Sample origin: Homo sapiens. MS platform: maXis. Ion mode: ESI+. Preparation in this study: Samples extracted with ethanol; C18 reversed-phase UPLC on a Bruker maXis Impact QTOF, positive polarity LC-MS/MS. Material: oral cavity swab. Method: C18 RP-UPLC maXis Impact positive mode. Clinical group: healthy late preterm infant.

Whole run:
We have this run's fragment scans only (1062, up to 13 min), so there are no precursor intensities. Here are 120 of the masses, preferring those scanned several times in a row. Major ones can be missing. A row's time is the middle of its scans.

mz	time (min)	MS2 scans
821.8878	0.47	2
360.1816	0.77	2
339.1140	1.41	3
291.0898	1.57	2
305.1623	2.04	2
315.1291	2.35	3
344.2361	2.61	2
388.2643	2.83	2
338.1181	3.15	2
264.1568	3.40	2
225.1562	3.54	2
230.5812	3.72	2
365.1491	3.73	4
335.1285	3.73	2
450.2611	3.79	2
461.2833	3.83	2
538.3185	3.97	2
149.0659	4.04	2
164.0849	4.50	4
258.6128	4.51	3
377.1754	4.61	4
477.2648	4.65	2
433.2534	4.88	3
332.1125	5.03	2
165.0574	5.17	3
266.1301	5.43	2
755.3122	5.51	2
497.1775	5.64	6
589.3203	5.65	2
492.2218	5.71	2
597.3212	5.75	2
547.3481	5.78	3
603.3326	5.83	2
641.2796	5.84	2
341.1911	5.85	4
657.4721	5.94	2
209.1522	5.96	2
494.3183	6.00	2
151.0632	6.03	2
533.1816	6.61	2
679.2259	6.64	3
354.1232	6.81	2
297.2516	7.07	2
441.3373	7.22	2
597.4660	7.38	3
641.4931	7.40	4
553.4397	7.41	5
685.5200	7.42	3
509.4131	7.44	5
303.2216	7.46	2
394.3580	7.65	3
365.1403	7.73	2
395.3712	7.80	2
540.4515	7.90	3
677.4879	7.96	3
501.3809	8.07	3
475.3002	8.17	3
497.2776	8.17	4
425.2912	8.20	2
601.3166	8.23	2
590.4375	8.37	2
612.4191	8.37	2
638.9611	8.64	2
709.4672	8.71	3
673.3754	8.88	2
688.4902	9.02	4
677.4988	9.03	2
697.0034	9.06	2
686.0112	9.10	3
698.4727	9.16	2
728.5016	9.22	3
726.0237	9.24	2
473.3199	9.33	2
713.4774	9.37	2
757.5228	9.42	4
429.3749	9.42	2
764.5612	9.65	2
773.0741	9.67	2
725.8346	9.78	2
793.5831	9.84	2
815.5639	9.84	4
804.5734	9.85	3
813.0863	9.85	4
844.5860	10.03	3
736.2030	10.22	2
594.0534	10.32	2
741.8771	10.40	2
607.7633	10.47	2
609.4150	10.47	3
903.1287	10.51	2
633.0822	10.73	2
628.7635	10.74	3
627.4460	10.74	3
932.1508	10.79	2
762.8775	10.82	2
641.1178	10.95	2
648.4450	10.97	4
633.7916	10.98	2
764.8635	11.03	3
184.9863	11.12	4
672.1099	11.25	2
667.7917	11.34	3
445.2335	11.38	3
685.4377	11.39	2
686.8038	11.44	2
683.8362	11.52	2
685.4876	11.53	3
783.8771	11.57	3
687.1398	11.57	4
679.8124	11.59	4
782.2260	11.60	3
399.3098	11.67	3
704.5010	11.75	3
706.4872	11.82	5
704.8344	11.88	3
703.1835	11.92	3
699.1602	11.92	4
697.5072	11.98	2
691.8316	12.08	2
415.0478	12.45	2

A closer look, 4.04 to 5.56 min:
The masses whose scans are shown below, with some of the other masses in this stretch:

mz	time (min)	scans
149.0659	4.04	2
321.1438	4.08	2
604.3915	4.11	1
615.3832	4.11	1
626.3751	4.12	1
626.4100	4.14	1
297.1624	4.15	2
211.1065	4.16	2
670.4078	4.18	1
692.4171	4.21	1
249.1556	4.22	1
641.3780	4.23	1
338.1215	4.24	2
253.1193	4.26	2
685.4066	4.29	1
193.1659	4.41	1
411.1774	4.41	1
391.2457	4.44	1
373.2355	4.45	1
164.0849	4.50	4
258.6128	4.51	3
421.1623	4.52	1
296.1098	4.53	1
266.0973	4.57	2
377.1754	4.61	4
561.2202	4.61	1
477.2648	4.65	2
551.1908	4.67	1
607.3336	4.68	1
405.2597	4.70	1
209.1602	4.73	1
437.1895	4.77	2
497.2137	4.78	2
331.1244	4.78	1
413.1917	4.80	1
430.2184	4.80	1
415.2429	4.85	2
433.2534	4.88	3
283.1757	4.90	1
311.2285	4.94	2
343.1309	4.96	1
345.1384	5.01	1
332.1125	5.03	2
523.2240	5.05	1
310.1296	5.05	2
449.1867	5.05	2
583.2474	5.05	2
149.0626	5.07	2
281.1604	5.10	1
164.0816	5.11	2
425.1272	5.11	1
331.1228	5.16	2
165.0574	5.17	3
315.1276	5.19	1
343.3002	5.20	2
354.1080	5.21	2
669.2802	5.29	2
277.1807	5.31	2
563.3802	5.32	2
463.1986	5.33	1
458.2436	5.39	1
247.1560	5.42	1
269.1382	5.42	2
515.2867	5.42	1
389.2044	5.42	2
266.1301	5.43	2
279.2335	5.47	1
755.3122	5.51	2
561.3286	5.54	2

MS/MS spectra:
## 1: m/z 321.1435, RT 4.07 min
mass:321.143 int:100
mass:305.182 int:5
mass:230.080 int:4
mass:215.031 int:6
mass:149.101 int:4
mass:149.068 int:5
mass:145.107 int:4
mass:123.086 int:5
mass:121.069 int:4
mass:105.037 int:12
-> Neutral losses: C3H9NO2 to 230.080.

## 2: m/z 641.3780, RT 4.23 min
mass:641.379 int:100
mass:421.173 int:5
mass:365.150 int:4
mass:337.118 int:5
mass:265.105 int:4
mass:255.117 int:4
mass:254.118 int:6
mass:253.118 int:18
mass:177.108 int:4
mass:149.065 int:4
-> Tentative composition C34H54N2NaO8+. Another ion of the same compound would help confirm this.
Assigned peaks:
- 365.150 = C19H22N2NaO4+
- 641.379 = C34H54N2NaO8+ (precursor)

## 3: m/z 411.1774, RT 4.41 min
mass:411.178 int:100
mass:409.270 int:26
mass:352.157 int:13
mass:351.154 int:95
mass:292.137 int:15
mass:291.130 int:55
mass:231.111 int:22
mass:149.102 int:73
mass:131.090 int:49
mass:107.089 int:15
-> Neutral losses: C2H4O2 to 351.154, C6H12O6 to 231.111.

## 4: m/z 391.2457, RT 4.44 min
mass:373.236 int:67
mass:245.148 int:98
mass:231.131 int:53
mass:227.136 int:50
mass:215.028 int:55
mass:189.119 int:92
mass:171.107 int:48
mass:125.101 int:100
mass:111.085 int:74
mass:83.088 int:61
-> Tentative composition C21H36NaO5+. Another ion of the same compound would help confirm this. Much of the strong signal is not assigned to this ion.

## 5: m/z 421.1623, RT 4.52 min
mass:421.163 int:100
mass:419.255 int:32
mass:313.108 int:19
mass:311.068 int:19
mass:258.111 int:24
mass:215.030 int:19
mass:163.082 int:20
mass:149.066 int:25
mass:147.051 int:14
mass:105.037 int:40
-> Tentative composition C23H26NaO6+. Another ion of the same compound would help confirm this.

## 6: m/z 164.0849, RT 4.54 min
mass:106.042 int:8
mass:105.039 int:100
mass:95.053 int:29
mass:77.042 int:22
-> Candidate ion formulas, none certain: C5H14N3OS+, score 0.43.

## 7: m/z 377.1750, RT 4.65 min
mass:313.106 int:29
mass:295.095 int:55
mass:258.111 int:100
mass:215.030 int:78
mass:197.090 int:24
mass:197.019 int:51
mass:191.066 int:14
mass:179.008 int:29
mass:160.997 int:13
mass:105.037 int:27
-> Candidate ion formulas, none certain: C16H29N2O6S+, score 0.14.

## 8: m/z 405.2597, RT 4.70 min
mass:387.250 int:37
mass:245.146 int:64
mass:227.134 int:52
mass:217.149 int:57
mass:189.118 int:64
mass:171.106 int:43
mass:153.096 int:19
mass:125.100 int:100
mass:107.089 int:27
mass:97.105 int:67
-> Tentative composition C24H37O5+. A better scan would help confirm this. Much of the strong signal is not assigned to this ion.

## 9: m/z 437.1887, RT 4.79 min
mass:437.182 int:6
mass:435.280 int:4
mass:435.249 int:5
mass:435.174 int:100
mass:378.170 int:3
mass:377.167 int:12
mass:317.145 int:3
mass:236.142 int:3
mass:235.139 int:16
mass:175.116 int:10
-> Neutral losses: C2H4O2 to 377.167. Candidate ion formulas, none certain: C25H29N2O3S+, score 0.09.

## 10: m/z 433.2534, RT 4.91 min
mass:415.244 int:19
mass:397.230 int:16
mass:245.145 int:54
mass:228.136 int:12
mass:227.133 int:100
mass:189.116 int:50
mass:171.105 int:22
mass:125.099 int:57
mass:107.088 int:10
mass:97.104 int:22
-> Neutral losses: H2O to 415.244, 2 H2O to 397.230.

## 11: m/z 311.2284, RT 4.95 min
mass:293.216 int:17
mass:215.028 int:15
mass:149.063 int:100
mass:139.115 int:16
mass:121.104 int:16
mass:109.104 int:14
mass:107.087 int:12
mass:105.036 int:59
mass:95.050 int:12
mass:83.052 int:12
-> Neutral losses: H2O to 293.216. Low-mass fragments fit 107.087 C8H11+.

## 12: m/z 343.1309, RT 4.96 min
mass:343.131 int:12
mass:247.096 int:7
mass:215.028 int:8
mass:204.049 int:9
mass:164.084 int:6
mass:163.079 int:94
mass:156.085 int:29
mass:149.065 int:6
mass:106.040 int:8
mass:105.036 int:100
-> Tentative composition C13H24N2NaO5S+. The call may need more than this one scan.
Assigned peaks:
- 105.036 = C4H9OS+
- 156.085 = C8H14NS+
- 163.079 = C7H15O2S+
- 204.049 = C11H10NOS+
- 343.131 = C13H24N2NaO5S+ (precursor)

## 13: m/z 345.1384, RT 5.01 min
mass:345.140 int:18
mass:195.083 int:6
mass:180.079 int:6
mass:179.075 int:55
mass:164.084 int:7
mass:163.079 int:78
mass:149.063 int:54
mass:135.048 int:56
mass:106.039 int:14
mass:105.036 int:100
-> Candidate ion formulas, none certain: C17H21N4O2S+, score 0.49.

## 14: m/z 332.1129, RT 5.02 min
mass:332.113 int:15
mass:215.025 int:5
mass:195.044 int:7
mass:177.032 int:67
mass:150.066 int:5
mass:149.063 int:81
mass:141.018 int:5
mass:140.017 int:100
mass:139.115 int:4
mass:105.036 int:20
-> Candidate ion formulas, none certain: C14H22NO6S+, score 0.12.

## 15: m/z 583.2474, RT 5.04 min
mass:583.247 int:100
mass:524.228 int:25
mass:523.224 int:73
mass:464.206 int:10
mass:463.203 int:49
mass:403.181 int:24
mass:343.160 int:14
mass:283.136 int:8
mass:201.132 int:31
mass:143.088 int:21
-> Neutral losses: C2H4O2 to 523.224, C6H12O6 to 403.181.

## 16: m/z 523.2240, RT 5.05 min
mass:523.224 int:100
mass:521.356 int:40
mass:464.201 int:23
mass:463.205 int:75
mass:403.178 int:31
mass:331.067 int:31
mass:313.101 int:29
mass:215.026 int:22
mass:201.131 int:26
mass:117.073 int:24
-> Neutral losses: C2H4O2 to 463.205.

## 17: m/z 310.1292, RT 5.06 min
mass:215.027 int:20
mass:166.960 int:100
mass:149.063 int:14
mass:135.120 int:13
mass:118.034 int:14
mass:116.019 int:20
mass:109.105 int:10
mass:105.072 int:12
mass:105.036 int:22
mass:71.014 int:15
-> Low-mass fragments fit 71.014 C3H3O2+.

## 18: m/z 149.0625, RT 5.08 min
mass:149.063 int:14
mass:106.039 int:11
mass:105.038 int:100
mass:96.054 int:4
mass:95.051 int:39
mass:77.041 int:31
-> Low-mass fragments fit 95.051 C6H7O+. Candidate ion formulas, none certain: C6H13O2S+, score 0.45.

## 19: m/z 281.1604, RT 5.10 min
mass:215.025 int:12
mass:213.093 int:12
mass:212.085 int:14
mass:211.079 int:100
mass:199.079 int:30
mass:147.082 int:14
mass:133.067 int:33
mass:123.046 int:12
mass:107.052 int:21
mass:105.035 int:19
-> Candidate ion formulas, none certain: C16H25O2S+, score 0.18.

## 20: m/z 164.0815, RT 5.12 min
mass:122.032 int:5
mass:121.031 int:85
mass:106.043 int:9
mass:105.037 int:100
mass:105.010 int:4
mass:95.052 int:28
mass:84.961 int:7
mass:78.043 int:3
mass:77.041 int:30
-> Tentative composition C8H10N3O+. Much of the strong signal is not assigned to this ion.

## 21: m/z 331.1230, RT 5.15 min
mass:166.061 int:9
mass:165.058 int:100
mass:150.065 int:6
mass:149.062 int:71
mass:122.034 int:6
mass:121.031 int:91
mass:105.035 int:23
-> Candidate ion formulas, none certain: C16H19N4O2S+, score 0.54. Top candidate: [M+H]+ of C16H18N4O2S.

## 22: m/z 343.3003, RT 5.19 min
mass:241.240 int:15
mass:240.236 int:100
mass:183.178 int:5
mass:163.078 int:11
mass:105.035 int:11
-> The ion is C19H39N2O3+. A better scan would help confirm this. Much of the strong signal is not assigned to this ion.

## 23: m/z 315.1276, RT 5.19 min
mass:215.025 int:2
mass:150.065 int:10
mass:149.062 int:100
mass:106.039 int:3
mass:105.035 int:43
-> Tentative composition C18H19O5+. Much of the strong signal is not assigned to this ion.

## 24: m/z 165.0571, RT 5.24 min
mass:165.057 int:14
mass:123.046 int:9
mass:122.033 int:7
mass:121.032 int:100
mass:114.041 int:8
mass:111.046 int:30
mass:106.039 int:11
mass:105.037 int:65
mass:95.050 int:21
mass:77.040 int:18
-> Neutral losses: C2H4O2 to 105.037. Candidate ion formulas, none certain: C6H13O3S+, score 0.54. Top candidate: [M+H]+ of C6H12O3S. If C6H13O3S+: fragment formulas: 123.046 C4H11O2S+, 121.032 C4H9O2S+, 111.046 C6H7O2+, 105.037 C4H9OS+, 95.050 C6H7O+, 77.040 C6H5+.

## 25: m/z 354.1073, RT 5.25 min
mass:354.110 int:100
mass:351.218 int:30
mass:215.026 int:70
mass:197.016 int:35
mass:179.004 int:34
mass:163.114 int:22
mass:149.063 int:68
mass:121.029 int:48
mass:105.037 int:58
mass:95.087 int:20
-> Low-mass fragments fit 95.087 C7H11+.

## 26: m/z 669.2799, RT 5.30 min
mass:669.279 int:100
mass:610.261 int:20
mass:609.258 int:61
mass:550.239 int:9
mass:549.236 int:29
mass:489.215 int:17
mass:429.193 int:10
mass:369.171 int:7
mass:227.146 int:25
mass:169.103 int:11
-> Tentative composition C30H46NaO15+.
Assigned peaks:
- 169.103 = C13H13+
- 227.146 = C16H19O+
- 369.171 = C20H26NaO5+
- 669.279 = C30H46NaO15+ (precursor)

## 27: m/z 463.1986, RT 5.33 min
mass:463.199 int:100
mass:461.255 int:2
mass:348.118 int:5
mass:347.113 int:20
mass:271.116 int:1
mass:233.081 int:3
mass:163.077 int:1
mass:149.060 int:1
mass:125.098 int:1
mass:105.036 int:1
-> Likely formula C22H32O9 ([M+Na]+, ion C22H32NaO9+). A better scan would help confirm this.
Assigned peaks:
- 125.098 = C8H13O+
- 149.060 = C9H9O2+
- 163.077 = C10H11O2+
- 347.113 = C16H20NaO7+
- 463.199 = C22H32NaO9+ (precursor)

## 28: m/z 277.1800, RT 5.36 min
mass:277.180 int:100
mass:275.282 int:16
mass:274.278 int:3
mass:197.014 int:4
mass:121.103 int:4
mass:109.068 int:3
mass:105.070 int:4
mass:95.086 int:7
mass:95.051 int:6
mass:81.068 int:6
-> Tentative composition C17H25O3+. A better scan would help confirm this.

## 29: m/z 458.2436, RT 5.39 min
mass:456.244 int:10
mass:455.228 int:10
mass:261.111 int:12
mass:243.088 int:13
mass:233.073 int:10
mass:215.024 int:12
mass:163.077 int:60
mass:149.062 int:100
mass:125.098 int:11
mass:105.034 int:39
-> Comes out with scan 27, and the two masses fit one molecule, C22H32O9, as [M+Na]+ there and [M+NH4]+ here. The ion is then C22H36NO9+.

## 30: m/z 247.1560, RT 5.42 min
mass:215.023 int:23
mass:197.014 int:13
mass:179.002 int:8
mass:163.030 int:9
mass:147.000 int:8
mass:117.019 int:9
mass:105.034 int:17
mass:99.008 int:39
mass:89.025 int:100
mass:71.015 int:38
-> Likely formula C12H22O5 ([M+H]+, ion C12H23O5+). A better scan would help confirm this.
Assigned peaks:
- 71.015 = C3H3O2+
- 89.025 = C3H5O3+
- 99.008 = C4H3O3+
- 105.034 = C7H5O+
- 117.019 = C4H5O4+
Chance of each structure for C12H22O5 [M+H]+:
- dibutyl (s)-malate, CCCCOC(=O)CC(O)C(=O)OCCCC, p=10%
- other, p=90%

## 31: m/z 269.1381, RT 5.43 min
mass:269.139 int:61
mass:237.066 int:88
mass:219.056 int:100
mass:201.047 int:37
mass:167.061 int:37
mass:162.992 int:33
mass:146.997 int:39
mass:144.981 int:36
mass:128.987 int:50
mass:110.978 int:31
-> Appears at about the same time as scan 30, and the two masses fit one molecule, C12H22O5, as [M+H]+ there and [M+Na]+ here. Going by this scan only: Reads as calcium adduct ion (CaC8H25N2O5+).

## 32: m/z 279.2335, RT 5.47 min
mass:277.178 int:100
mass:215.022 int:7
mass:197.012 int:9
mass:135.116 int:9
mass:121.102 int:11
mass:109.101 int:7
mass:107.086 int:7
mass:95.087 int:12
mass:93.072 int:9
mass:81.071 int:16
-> Tentative composition C18H31O2+. Much of the strong signal is not assigned to this ion.

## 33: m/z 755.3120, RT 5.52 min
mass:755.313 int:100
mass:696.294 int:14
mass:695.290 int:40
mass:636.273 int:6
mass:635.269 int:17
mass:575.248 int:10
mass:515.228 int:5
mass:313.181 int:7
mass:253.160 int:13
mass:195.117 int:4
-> Neutral losses: C2H4O2 to 695.290, C6H12O6 to 575.248.

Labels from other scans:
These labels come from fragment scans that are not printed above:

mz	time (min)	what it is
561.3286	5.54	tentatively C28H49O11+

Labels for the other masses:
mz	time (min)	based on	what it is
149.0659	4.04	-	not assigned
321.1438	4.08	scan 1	not assigned
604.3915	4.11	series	probably a PEG-type polymer or detergent, one of a series with steps of C2H4O
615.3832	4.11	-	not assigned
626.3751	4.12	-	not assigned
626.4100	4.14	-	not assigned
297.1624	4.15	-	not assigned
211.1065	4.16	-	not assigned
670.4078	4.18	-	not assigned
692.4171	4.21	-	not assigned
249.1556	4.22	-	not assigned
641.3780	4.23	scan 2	tentatively C34H54N2NaO8+
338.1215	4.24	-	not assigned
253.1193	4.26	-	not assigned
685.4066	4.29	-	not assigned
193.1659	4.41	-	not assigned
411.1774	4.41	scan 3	not assigned
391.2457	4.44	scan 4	tentatively C21H36NaO5+ (the spectrum may be mixed)
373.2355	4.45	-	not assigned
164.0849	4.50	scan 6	not assigned
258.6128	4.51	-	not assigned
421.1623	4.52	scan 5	tentatively C23H26NaO6+
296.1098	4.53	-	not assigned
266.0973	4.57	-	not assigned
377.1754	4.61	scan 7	not assigned
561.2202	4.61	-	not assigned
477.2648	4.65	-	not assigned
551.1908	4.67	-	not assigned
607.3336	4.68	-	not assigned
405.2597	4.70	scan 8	tentatively C24H37O5+ (the spectrum may be mixed)
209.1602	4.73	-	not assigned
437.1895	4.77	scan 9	not assigned
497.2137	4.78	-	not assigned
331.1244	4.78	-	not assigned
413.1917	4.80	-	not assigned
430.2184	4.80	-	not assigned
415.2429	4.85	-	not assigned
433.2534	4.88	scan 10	not assigned
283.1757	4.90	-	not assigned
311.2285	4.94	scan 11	not assigned
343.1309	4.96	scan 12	tentatively C13H24N2NaO5S+
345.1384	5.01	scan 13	not assigned
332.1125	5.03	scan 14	not assigned
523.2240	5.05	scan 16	not assigned
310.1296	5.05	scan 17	not assigned
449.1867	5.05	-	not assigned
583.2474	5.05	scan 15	not assigned
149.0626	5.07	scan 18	not assigned
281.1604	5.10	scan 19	not assigned
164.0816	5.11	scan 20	tentatively C8H10N3O+ (the spectrum may be mixed)
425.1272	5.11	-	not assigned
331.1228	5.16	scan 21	not assigned
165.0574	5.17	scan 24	not assigned
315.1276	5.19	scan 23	tentatively C18H19O5+ (the spectrum may be mixed)
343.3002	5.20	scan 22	probably C19H39N2O3+ (the spectrum may be mixed)
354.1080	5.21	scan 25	not assigned
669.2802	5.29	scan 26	tentatively C30H46NaO15+
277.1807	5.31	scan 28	tentatively C17H25O3+
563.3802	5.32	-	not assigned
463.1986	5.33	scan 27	probably C22H32O9 [M+Na]+
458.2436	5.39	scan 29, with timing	probably [M+NH4]+ of the molecule that gives 463.1986 (C22H32O9)
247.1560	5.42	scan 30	probably C12H22O5 [M+H]+
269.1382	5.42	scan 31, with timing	probably [M+Na]+ of the molecule that gives 247.1560 (C12H22O5)
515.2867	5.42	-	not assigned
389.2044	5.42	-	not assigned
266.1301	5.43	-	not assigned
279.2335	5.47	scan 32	tentatively C18H31O2+ (the spectrum may be mixed)
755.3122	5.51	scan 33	not assigned

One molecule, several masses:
- At 5.33 min, 2 masses probably come from one molecule, C22H32O9: 463.1986 [M+Na]+ and 458.2436 [M+NH4]+.
- At 5.42 min, 2 masses probably come from one molecule, C12H22O5: 247.1560 [M+H]+ and 269.1382 [M+Na]+.